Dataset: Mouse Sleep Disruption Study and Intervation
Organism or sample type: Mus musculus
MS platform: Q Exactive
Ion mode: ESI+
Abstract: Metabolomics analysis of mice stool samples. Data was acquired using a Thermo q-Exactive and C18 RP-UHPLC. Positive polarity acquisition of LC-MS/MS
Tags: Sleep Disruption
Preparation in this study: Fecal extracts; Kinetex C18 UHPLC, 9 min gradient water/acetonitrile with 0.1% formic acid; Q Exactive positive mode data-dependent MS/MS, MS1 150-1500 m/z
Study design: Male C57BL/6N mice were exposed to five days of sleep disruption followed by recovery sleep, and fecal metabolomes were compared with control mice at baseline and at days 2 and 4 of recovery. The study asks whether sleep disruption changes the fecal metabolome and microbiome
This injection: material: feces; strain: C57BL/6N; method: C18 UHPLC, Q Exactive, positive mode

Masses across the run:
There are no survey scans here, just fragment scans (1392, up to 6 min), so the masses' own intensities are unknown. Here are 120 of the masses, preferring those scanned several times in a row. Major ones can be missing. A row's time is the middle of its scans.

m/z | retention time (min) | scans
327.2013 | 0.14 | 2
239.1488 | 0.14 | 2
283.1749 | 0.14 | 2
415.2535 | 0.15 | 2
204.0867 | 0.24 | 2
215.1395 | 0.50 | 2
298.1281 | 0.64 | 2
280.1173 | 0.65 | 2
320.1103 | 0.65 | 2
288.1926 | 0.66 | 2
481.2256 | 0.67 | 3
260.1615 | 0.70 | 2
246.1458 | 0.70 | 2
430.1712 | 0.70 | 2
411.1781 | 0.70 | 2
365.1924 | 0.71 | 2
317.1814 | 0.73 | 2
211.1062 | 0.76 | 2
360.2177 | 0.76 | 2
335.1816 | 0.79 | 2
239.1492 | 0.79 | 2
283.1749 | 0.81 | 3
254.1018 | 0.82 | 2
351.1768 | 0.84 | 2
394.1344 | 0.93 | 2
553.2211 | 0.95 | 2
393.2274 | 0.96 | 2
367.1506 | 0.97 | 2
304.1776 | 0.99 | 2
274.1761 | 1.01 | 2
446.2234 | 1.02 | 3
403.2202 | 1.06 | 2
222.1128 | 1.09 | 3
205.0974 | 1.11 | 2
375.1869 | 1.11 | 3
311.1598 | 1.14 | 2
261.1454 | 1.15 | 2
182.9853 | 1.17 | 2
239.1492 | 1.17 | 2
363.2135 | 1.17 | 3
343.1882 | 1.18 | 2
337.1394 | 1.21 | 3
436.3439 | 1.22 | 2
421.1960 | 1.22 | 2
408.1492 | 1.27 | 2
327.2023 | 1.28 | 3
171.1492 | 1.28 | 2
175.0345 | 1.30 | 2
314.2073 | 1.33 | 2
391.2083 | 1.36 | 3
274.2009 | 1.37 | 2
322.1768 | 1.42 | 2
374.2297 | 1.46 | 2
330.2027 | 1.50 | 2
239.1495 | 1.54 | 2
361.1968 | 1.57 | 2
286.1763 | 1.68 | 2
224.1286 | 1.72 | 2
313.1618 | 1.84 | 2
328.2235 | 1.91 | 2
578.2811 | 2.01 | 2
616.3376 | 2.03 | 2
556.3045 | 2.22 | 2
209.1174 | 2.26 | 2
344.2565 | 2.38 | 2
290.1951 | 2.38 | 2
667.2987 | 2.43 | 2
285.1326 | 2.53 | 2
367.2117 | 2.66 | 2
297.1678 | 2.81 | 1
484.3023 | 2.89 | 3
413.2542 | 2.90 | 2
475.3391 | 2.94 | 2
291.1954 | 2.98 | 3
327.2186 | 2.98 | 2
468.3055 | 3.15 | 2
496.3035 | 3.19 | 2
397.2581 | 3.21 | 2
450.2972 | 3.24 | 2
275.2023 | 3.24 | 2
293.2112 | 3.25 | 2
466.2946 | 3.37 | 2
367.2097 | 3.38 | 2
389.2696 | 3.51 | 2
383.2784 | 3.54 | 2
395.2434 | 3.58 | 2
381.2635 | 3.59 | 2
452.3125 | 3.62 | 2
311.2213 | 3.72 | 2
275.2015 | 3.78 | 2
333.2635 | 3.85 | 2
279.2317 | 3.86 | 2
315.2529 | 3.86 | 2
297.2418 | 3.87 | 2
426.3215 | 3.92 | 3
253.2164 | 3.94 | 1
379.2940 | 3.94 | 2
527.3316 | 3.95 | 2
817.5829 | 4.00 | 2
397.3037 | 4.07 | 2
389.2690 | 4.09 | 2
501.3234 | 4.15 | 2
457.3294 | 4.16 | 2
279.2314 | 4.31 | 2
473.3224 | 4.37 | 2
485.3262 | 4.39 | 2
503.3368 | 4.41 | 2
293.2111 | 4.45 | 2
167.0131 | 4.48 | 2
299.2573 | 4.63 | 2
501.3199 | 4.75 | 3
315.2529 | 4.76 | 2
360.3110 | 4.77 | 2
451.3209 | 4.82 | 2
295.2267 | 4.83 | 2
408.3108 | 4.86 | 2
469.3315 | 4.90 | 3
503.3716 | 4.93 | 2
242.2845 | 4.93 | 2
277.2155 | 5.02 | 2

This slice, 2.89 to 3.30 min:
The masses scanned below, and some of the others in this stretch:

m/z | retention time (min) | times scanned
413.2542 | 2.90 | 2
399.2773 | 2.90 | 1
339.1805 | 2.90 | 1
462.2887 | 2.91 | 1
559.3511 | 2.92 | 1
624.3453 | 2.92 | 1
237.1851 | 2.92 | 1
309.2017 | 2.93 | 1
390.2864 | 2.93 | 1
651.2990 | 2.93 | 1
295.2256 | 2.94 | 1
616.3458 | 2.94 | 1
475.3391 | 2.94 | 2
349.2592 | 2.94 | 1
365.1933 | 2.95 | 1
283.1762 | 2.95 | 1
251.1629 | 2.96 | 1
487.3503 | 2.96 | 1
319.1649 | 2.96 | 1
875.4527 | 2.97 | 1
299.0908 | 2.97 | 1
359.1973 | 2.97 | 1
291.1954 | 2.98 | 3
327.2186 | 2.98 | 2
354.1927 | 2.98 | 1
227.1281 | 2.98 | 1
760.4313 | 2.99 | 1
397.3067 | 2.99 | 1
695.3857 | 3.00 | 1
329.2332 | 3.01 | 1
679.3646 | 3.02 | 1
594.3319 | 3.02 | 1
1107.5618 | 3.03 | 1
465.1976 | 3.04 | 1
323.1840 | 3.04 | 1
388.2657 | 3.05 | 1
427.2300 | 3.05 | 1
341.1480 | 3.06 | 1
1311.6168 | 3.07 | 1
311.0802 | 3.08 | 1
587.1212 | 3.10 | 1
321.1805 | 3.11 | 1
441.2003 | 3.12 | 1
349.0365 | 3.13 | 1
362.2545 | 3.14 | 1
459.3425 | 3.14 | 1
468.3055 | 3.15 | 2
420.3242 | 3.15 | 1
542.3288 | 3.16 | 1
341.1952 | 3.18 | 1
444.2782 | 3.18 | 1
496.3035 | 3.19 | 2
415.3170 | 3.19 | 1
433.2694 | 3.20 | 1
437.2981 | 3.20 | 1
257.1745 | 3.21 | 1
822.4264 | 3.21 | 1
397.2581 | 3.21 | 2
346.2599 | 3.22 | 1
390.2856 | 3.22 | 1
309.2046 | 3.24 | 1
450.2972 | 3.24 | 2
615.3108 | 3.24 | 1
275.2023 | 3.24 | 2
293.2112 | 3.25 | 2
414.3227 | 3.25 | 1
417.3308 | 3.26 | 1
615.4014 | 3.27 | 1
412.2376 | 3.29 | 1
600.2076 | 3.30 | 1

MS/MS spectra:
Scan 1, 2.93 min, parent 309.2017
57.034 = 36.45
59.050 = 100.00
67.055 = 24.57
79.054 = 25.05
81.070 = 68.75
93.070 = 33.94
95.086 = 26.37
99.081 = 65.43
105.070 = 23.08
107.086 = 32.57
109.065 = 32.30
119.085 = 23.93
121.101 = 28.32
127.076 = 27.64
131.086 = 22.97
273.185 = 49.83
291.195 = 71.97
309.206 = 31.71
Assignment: Fragments with one fitting formula: 121.101 C9H13+, 107.086 C8H11+, 105.070 C8H9+, 95.086 C7H11+, 93.070 C7H9+, 81.070 C6H9+, 79.054 C6H7+, 67.055 C5H7+, 59.050 C3H7O+, 57.034 C3H5O+.

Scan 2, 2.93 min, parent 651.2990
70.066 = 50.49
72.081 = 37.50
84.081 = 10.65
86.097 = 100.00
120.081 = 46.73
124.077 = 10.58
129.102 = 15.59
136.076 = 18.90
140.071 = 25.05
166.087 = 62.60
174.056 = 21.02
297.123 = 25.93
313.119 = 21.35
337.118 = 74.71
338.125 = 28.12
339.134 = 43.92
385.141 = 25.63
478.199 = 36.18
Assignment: Best ion formula, uncertain: C34H43N4O9+. This scan alone may not settle the call. (p = 0.72).
Assigned peaks: 70.066: C4H8N+ | 72.081: C4H10N+ | 84.081: C5H10N+ | 86.097: C5H12N+ | 120.081: C8H10N+ | 124.077: C7H10NO+ | 129.102: C6H13N2O+ | 136.076: C8H10NO+ | 140.071: C7H10NO2+ | 166.087: C9H12NO2+ | 174.056: C10H8NO2+ | 297.123: C17H17N2O3+ | 313.119: C17H17N2O4+ | 337.118: C19H17N2O4+ | 338.125: C16H20NO7+ | 339.134: C19H19N2O4+ | 385.141: C20H21N2O6+

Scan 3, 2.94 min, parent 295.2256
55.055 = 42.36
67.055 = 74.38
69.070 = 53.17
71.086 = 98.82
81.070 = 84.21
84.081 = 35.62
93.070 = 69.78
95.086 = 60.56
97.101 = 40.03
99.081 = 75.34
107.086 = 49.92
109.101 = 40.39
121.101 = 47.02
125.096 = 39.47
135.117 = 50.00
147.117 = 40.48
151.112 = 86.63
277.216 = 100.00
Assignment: Neutral losses: H2O to 277.216. Fragments with one fitting formula: 147.117 C11H15+, 135.117 C10H15+, 121.101 C9H13+, 109.101 C8H13+, 107.086 C8H11+, 97.101 C7H13+, 95.086 C7H11+, 93.070 C7H9+, 84.081 C5H10N+, 81.070 C6H9+, 71.086 C5H11+, 69.070 C5H9+, 67.055 C5H7+, 55.055 C4H7+.

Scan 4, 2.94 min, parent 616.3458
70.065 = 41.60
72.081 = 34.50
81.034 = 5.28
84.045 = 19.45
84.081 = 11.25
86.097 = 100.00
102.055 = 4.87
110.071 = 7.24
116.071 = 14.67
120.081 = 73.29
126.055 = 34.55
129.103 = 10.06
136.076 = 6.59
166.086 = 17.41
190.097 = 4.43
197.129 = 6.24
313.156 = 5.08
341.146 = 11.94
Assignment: Fragments with one fitting formula: 129.103 C6H13N2O+, 120.081 C8H10N+, 116.071 C5H10NO2+, 86.097 C5H12N+, 84.081 C5H10N+, 84.045 C4H6NO+, 72.081 C4H10N+, 70.065 C4H8N+.

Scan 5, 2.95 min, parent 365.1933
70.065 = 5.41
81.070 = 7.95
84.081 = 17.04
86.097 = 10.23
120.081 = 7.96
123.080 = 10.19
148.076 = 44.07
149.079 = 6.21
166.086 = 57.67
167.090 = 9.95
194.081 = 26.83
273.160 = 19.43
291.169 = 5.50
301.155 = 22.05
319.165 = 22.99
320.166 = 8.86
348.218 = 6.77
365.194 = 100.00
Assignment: Formula candidates: C16H33N2O3S2+, score 0.17. Fragments with one fitting formula: 120.081 C8H10N+, 86.097 C5H12N+, 84.081 C5H10N+, 81.070 C6H9+, 70.065 C4H8N+.

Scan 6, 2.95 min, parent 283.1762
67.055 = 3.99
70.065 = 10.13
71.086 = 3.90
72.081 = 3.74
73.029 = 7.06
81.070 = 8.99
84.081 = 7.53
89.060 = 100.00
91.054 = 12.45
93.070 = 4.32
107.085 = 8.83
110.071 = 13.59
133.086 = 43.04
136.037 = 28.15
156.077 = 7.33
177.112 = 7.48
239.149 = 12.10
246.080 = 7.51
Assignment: Formula candidates: C13H23N4O3+, score 0.30. Fragments with one fitting formula: 107.085 C8H11+, 91.054 C7H7+, 89.060 C4H9O2+, 84.081 C5H10N+, 81.070 C6H9+, 73.029 C3H5O2+, 70.065 C4H8N+.

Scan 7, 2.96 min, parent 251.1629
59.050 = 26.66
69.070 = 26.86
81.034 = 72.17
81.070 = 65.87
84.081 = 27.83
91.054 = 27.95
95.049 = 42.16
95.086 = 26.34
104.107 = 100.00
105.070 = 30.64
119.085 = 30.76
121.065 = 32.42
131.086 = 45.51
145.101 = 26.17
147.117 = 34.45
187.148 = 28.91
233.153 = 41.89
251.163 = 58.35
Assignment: Neutral losses: H2O to 233.153, CH2O2 + H2O to 187.148. Fragments with one fitting formula: 147.117 C11H15+, 145.101 C11H13+, 131.086 C10H11+, 119.085 C9H11+, 105.070 C8H9+, 104.107 C5H14NO+, 95.086 C7H11+, 91.054 C7H7+, 84.081 C5H10N+, 81.070 C6H9+, 69.070 C5H9+, 59.050 C3H7O+.

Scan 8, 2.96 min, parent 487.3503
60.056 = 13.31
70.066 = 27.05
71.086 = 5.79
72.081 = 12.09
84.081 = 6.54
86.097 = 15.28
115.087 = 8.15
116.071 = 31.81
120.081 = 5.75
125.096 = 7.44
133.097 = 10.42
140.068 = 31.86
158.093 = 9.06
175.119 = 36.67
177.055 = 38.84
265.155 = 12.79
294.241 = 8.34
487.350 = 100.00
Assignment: [M+Na]+ of C27H48N2O4; a weak lead is 1,3-diaminopropane-CA, CC(CCC(=O)NCCCN)C1CCC2C3C(O)CC4CC(O)CCC4(C)C3CC(O)C12C or something close to it. This ion alone may not settle the call. (p = 0.59).
Assigned peaks: 70.066: C4H8N+ | 71.086: C5H11+ | 72.081: C4H10N+ | 84.081: C5H10N+ | 86.097: C5H12N+ | 115.087: C5H11N2O+ | 116.071: C5H10NO2+ | 120.081: C8H10N+ | 125.096: C8H13O+ | 133.097: C5H13N2O2+ | 140.068: C5H11NNaO2+ | 177.055: C10H9O3+ | 265.155: C14H21N2O3+ | 487.350: C27H48N2NaO4+ precursor

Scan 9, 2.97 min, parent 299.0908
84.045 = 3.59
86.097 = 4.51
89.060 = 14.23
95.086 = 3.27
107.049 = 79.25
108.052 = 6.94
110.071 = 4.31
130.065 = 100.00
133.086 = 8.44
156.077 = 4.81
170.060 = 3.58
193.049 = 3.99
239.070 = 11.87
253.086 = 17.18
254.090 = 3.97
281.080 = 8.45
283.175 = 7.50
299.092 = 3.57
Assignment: Ion C17H15O5+, likely [M+H]+ of C17H14O5; structure open.

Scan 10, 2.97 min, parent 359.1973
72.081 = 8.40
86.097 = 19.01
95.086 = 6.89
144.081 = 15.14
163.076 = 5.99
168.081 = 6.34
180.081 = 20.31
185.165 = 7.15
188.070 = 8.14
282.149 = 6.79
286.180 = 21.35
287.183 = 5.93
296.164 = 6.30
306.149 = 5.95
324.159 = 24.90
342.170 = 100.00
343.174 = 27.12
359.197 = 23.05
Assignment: Ion C20H27N2O4+, likely [M+H]+ of C20H26N2O4; structure open. (p = 0.80).
Chance of each structure for C20H26N2O4 [M+H]+: O=C(O)CCCCCCCC1NC(C(=O)O)Cc2c1[nH]c1ccccc21 (in silico) 0.17 | none of these 0.83
Assigned peaks: 72.081: C4H10N+ | 86.097: C5H12N+ | 95.086: C7H11+ | 144.081: C10H10N+ | 163.076: C10H11O2+ | 168.081: C12H10N+ | 180.081: C13H10N+ | 185.165: C10H21N2O+ | 188.070: C11H10NO2+ | 282.149: C18H20NO2+ | 286.180: C18H24NO2+ | 296.164: C19H22NO2+ | 306.149: C20H20NO2+ | 324.159: C20H22NO3+ | 342.170: C20H24NO4+ | 359.197: C20H27N2O4+ precursor

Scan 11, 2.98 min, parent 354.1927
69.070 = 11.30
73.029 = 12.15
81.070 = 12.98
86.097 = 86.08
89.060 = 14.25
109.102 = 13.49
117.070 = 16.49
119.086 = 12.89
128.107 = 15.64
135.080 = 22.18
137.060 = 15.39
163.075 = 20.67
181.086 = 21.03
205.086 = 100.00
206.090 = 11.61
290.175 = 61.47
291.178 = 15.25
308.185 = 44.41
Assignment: Ion C18H28NO6+, likely [M+H]+ of C18H27NO6; structure open. (p = 0.91). Likely class: Carboxylic acids and derivatives.
Chance of each structure for C18H27NO6 [M+H]+: CCC(C)C(NC(=O)CC1CCC(=O)C1CC=CCC(=O)O)C(=O)O 0.47 | none of these 0.53
Assigned peaks: 69.070: C5H9+ | 73.029: C3H5O2+ | 81.070: C6H9+ | 86.097: C5H12N+ | 89.060: C4H9O2+ | 109.102: C8H13+ | 117.070: C9H9+ | 119.086: C9H11+ | 128.107: C7H14NO+ | 135.080: C9H11O+ | 137.060: C8H9O2+ | 163.075: C10H11O2+ | 181.086: C10H13O3+ | 205.086: C12H13O3+ | 290.175: C17H24NO3+ | 308.185: C17H26NO4+

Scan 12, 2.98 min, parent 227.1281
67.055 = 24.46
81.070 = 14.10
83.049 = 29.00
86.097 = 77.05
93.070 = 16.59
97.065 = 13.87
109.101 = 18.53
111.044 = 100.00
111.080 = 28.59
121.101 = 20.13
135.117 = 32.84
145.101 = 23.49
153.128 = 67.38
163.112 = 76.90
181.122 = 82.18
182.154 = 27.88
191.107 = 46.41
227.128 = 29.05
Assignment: Neutral losses: 2 H2O to 191.107, CH2O2 to 181.122, CH2O2 + H2O to 163.112, C2H2O3 to 153.128. Fragments with one fitting formula: 135.117 C10H15+, 121.101 C9H13+, 109.101 C8H13+, 93.070 C7H9+, 86.097 C5H12N+, 81.070 C6H9+, 67.055 C5H7+.

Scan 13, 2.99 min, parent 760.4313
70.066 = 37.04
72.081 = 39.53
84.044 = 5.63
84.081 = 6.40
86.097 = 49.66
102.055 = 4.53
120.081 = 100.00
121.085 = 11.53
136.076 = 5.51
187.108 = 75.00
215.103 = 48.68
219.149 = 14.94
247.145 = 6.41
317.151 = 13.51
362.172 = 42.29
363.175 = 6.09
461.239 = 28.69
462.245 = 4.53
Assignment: Fragments with one fitting formula: 120.081 C8H10N+, 86.097 C5H12N+, 84.081 C5H10N+, 84.044 C4H6NO+, 72.081 C4H10N+, 70.066 C4H8N+.

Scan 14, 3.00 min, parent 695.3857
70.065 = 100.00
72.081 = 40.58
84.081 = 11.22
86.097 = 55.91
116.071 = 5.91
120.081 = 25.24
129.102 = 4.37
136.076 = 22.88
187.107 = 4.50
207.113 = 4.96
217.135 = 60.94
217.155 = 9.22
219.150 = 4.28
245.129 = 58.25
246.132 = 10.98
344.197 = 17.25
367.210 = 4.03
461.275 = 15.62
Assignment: Fragments with one fitting formula: 136.076 C8H10NO+, 120.081 C8H10N+, 116.071 C5H10NO2+, 86.097 C5H12N+, 84.081 C5H10N+, 72.081 C4H10N+, 70.065 C4H8N+.

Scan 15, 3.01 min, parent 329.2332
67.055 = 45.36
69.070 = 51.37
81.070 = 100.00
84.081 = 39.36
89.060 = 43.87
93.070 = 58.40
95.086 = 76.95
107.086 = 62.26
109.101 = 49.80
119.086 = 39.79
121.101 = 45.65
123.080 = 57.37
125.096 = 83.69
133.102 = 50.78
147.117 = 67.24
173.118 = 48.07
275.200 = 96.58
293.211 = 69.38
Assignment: Neutral losses: 2 H2O to 293.211, 3 H2O to 275.200. Fragments with one fitting formula: 173.118 C9H17O3+, 121.101 C9H13+, 119.086 C9H11+, 109.101 C8H13+, 107.086 C8H11+, 95.086 C7H11+, 93.070 C7H9+, 89.060 C4H9O2+, 84.081 C5H10N+, 81.070 C6H9+, 69.070 C5H9+, 67.055 C5H7+.

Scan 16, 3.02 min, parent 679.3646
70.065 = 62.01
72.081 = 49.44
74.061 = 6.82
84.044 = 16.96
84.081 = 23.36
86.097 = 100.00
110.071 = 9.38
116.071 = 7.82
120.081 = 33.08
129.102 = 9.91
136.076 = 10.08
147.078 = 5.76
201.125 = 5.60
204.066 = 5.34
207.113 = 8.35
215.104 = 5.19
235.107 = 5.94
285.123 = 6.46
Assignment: Fragments with one fitting formula: 120.081 C8H10N+, 116.071 C5H10NO2+, 86.097 C5H12N+, 84.081 C5H10N+, 84.044 C4H6NO+, 74.061 C3H8NO+, 72.081 C4H10N+, 70.065 C4H8N+.

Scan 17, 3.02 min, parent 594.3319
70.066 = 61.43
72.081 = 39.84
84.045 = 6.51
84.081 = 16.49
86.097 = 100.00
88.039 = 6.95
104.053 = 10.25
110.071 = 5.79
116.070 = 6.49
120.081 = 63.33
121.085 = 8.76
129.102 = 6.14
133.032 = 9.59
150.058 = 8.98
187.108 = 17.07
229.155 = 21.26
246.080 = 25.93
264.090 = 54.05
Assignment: Fragments with one fitting formula: 120.081 C8H10N+, 116.070 C5H10NO2+, 88.039 C3H6NO2+, 86.097 C5H12N+, 84.081 C5H10N+, 84.045 C4H6NO+, 72.081 C4H10N+, 70.066 C4H8N+.

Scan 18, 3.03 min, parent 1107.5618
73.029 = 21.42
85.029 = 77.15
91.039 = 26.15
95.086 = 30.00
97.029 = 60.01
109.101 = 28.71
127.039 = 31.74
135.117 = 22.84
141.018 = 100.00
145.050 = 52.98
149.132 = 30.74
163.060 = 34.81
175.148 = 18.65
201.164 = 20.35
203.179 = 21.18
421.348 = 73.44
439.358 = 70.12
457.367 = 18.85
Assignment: [M+H]+ of C53H86O24; a weak lead is CC1(C)CC2C3=CCC4C5(C)CCC(OC6OC(C(=O)O)C(O)C(O)C6OC6OC(CO)C(O)C(O)C6OC6OC(CO)C(O)C(O)C6O)C(C)(CO)C5CCC4(C)C3(C)CCC2(C)C(OC2OCC(O)C(O)C2O)C1O or something close to it. (p = 0.53). Likely class: Prenol lipids.
Assigned peaks: 73.029: C3H5O2+ | 85.029: C4H5O2+ | 91.039: C3H7O3+ | 95.086: C7H11+ | 97.029: C5H5O2+ | 109.101: C8H13+ | 127.039: C6H7O3+ | 135.117: C10H15+ | 141.018: C6H5O4+ | 145.050: C6H9O4+ | 149.132: C11H17+ | 163.060: C6H11O5+ | 175.148: C13H19+ | 201.164: C15H21+ | 203.179: C15H23+ | 421.348: C30H45O+ | 439.358: C30H47O2+ | 457.367: C30H49O3+

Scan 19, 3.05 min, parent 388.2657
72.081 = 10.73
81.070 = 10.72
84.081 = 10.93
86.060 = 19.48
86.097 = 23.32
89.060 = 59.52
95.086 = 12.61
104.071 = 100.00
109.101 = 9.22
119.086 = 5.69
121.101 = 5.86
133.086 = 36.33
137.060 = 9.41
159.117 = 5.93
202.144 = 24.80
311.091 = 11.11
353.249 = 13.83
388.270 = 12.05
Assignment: Fragments with one fitting formula: 159.117 C12H15+, 121.101 C9H13+, 119.086 C9H11+, 109.101 C8H13+, 104.071 C4H10NO2+, 95.086 C7H11+, 89.060 C4H9O2+, 86.097 C5H12N+, 86.060 C4H8NO+, 84.081 C5H10N+, 81.070 C6H9+, 72.081 C4H10N+.

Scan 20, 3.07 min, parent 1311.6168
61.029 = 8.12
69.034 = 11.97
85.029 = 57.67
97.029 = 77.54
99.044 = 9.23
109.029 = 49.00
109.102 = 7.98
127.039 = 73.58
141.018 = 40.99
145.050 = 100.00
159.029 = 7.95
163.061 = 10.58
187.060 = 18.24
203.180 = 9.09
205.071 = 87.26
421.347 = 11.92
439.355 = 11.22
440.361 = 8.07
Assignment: Ion C61H99O30+, likely [M+H]+ of C61H98O30; structure open. (p = 0.90).
Assigned peaks: 61.029: C2H5O2+ | 69.034: C4H5O+ | 85.029: C4H5O2+ | 97.029: C5H5O2+ | 99.044: C5H7O2+ | 109.029: C6H5O2+ | 109.102: C8H13+ | 127.039: C6H7O3+ | 141.018: C6H5O4+ | 145.050: C6H9O4+ | 159.029: C6H7O5+ | 163.061: C6H11O5+ | 187.060: C8H11O5+ | 203.180: C15H23+ | 205.071: C8H13O6+ | 421.347: C30H45O+ | 439.355: C30H47O2+

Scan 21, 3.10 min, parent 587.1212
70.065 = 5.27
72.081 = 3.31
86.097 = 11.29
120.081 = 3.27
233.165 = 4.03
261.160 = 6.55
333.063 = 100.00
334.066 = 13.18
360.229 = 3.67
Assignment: Formula candidates: C19H27N2O19+, score 0.18. Fragments with one fitting formula: 86.097 C5H12N+, 70.065 C4H8N+.

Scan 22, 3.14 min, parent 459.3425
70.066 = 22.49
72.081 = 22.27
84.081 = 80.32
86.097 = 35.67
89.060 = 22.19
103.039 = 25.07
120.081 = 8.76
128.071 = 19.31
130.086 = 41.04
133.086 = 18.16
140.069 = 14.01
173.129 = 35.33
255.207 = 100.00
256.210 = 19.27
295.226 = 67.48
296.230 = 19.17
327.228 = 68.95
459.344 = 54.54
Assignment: Ion C24H47N2O6+, likely [M+H]+ of C24H46N2O6; structure open. (p = 0.72).
Assigned peaks: 70.066: C4H8N+ | 72.081: C4H10N+ | 84.081: C5H10N+ | 86.097: C5H12N+ | 103.039: C4H7O3+ | 120.081: C8H10N+ | 128.071: C6H10NO2+ | 130.086: C6H12NO2+ | 173.129: C8H17N2O2+ | 255.207: C14H27N2O2+ | 295.226: C18H31O3+ | 327.228: C17H31N2O4+ | 459.344: C24H47N2O6+ precursor

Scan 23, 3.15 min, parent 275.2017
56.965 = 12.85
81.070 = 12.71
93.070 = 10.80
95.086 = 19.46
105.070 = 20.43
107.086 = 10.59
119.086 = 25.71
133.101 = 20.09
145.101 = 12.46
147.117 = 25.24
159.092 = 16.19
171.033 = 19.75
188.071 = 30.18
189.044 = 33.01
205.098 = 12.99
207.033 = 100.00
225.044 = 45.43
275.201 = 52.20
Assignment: Fragments with one fitting formula: 147.117 C11H15+, 145.101 C11H13+, 133.101 C10H13+, 119.086 C9H11+, 107.086 C8H11+, 105.070 C8H9+, 95.086 C7H11+, 93.070 C7H9+, 81.070 C6H9+.

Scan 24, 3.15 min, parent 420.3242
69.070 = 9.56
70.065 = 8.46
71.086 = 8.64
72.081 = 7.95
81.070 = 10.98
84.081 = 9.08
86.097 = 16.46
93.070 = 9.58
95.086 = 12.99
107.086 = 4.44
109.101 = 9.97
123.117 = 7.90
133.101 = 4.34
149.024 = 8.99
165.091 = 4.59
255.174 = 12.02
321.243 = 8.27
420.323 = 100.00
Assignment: Formula candidates: C24H42N3O3+, score 0.46; C22H47NO4P+, score 0.11. Fragments with one fitting formula: 133.101 C10H13+, 123.117 C9H15+, 109.101 C8H13+, 107.086 C8H11+, 95.086 C7H11+, 93.070 C7H9+, 86.097 C5H12N+, 84.081 C5H10N+, 81.070 C6H9+, 72.081 C4H10N+, 71.086 C5H11+, 70.065 C4H8N+, 69.070 C5H9+.

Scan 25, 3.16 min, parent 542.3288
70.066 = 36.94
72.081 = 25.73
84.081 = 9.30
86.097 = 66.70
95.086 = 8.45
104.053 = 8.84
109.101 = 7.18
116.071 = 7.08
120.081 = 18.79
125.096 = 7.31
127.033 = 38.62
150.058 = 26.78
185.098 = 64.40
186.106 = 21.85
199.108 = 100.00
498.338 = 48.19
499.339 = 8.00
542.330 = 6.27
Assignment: Neutral losses: CO2 to 498.338. Fragments with one fitting formula: 120.081 C8H10N+, 116.071 C5H10NO2+, 109.101 C8H13+, 95.086 C7H11+, 86.097 C5H12N+, 84.081 C5H10N+, 72.081 C4H10N+, 70.066 C4H8N+.

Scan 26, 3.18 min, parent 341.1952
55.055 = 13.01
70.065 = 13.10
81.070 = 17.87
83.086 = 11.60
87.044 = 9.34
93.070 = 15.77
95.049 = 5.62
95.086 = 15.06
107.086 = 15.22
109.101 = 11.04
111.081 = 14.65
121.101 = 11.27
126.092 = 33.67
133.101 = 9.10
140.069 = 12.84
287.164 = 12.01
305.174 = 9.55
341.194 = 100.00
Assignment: Neutral losses: 2 H2O to 305.174, 3 H2O to 287.164. Fragments with one fitting formula: 133.101 C10H13+, 121.101 C9H13+, 109.101 C8H13+, 107.086 C8H11+, 95.086 C7H11+, 93.070 C7H9+, 87.044 C4H7O2+, 83.086 C6H11+, 81.070 C6H9+, 70.065 C4H8N+, 55.055 C4H7+.

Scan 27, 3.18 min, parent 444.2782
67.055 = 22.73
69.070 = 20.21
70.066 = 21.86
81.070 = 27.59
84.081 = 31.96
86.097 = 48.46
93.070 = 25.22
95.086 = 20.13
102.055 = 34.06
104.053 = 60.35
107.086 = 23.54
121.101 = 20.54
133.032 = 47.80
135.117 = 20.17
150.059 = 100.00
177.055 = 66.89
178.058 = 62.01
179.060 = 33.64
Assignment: Best ion formula, uncertain: C23H42NO5S+. (p = 0.56).
Assigned peaks: 67.055: C5H7+ | 69.070: C5H9+ | 70.066: C4H8N+ | 81.070: C6H9+ | 84.081: C5H10N+ | 86.097: C5H12N+ | 93.070: C7H9+ | 95.086: C7H11+ | 102.055: C4H8NO2+ | 104.053: C4H10NS+ | 107.086: C8H11+ | 121.101: C9H13+ | 133.032: C5H9O2S+ | 135.117: C10H15+ | 150.059: C5H12NO2S+ | 177.055: C10H9O3+

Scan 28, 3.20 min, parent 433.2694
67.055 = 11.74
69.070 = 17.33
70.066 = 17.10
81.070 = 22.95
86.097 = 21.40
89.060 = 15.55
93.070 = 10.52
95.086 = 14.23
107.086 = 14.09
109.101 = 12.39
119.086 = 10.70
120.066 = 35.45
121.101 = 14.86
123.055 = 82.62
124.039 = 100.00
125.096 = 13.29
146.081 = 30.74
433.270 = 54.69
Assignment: Formula candidates: C24H37N2O5+, score 0.74. Under C24H37N2O5+: assigned ions: 146.081 C6H12NO3+, 125.096 C8H13O+, 124.039 C6H6NO2+, 123.055 C6H7N2O+, 121.101 C9H13+, 120.066 C4H10NO3+, 119.086 C9H11+, 109.101 C8H13+, 107.086 C8H11+, 95.086 C7H11+, 93.070 C7H9+, 86.097 C5H12N+, 81.070 C6H9+, 70.066 C4H8N+, 69.070 C5H9+, 67.055 C5H7+.

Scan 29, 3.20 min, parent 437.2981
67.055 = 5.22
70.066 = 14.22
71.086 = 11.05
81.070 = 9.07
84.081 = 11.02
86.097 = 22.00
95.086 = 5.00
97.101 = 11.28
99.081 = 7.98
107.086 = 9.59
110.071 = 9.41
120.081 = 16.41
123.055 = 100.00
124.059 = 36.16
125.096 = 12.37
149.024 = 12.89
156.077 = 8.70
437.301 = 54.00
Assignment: Best ion formula, uncertain: C24H41N2O5+. This scan alone may not settle the call. (p = 0.67).
Assigned peaks: 67.055: C5H7+ | 70.066: C4H8N+ | 71.086: C5H11+ | 81.070: C6H9+ | 84.081: C5H10N+ | 86.097: C5H12N+ | 95.086: C7H11+ | 97.101: C7H13+ | 99.081: C6H11O+ | 107.086: C8H11+ | 120.081: C8H10N+ | 123.055: C6H7N2O+ | 125.096: C8H13O+ | 149.024: C8H5O3+ | 437.301: C24H41N2O5+ precursor

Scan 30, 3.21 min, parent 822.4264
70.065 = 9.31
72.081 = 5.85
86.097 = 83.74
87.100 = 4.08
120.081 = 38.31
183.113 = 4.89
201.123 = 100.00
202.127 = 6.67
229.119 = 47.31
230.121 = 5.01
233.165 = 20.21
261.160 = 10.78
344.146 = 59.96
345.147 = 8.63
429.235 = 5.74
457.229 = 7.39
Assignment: Ion C38H60N7O13+, likely [M+H]+ of C38H59N7O13; structure open. (p = 0.94). Likely class: Polypeptides.
Assigned peaks: 70.065: C4H8N+ | 72.081: C4H10N+ | 86.097: C5H12N+ | 120.081: C8H10N+ | 183.113: C9H15N2O2+ | 201.123: C9H17N2O3+ | 233.165: C14H21N2O+ | 261.160: C15H21N2O2+

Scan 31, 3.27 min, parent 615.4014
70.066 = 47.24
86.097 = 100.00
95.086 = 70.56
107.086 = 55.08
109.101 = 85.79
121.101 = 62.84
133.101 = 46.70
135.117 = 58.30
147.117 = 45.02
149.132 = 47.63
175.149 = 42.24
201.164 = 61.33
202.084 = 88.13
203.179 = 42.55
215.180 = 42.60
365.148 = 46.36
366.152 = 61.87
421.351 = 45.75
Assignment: Formula candidates: C35H55N2O7+, score 0.13. Fragments with one fitting formula: 149.132 C11H17+, 147.117 C11H15+, 135.117 C10H15+, 133.101 C10H13+, 121.101 C9H13+, 109.101 C8H13+, 107.086 C8H11+, 95.086 C7H11+, 86.097 C5H12N+, 70.066 C4H8N+.

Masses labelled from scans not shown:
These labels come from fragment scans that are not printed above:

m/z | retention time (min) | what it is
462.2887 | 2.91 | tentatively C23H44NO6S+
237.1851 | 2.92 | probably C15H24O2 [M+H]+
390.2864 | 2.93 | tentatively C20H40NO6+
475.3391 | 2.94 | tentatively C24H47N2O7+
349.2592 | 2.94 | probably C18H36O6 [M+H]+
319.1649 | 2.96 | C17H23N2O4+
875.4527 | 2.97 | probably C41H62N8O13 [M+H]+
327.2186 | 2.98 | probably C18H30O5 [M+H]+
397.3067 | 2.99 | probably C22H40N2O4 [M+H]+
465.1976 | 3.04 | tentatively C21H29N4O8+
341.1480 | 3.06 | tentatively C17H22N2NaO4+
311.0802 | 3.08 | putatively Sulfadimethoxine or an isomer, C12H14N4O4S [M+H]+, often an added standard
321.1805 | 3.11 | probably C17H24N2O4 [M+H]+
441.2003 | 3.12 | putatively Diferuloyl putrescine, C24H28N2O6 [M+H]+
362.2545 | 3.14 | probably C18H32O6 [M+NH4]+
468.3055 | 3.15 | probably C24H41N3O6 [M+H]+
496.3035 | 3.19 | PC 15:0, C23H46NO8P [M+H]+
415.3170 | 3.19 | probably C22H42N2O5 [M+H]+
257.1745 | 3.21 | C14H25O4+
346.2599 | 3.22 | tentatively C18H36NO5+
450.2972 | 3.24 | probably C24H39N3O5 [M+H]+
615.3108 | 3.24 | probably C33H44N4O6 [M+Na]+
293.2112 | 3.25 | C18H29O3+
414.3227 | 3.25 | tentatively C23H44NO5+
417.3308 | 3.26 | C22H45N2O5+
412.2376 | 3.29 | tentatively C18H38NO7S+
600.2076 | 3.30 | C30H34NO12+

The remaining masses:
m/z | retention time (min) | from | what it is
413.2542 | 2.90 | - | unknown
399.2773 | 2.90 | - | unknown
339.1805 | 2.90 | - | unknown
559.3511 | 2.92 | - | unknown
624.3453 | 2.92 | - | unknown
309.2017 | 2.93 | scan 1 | unknown
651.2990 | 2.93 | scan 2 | tentatively C34H43N4O9+
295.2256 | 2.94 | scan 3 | unknown
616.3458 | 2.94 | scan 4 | unknown
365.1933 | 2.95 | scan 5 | unknown
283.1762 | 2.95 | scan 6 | unknown
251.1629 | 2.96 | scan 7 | unknown
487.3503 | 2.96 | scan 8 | tentatively 1,3-diaminopropane-CA or an isomer, C27H48N2O4 [M+Na]+
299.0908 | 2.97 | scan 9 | probably C17H14O5 [M+H]+
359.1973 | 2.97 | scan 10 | probably C20H26N2O4 [M+H]+
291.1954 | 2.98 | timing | probably [M+H-2H2O]+ of the molecule that gives 327.2186 (C18H30O5)
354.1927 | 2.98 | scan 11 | probably C18H27NO6 [M+H]+
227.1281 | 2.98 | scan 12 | unknown
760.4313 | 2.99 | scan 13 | unknown
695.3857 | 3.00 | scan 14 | unknown
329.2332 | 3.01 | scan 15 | unknown
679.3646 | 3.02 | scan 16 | unknown
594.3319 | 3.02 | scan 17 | unknown
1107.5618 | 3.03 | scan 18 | tentatively CC1(C)CC2C3=CCC4C5(C)CCC(OC6OC(C(=O)O)C(O)C(O)C6OC6OC(CO)C(O)C(O)C6OC6OC(CO)C(O)C(O)C6O)C(C)(CO)C5CCC4(C)C3(C)CCC2(C)C(OC2OCC(O)C(O)C2O)C1O or an isomer, C53H86O24 [M+H]+
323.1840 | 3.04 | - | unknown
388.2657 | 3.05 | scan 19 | unknown
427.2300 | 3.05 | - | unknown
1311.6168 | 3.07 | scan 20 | probably C61H98O30 [M+H]+
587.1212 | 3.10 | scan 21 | unknown
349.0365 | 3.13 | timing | probably [M+K]+ of the molecule that gives 311.0802 (putatively Sulfadimethoxine or an isomer), often an added standard
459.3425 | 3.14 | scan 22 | probably C24H46N2O6 [M+H]+
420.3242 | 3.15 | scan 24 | unknown
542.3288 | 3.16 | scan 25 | unknown
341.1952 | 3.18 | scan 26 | unknown
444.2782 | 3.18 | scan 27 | tentatively C23H42NO5S+
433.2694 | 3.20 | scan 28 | unknown
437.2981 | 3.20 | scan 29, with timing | tentatively C24H41N2O5+, though it may just be [M+Na]+ of the molecule that gives 415.3170 (C22H42N2O5)
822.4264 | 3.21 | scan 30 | probably C38H59N7O13 [M+H]+
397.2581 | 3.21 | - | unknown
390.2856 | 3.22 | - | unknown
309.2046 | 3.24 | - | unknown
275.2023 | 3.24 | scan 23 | unknown
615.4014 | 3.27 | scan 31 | unknown

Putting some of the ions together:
- At 2.98 min, 2 masses probably come from one molecule, C18H30O5: 327.2186 [M+H]+ and 291.1954 [M+H-2H2O]+.
- At 3.08 min, 2 masses probably come from one molecule, putatively Sulfadimethoxine or an isomer (C12H14N4O4S), often an added standard: 311.0802 [M+H]+ and 349.0365 [M+K]+.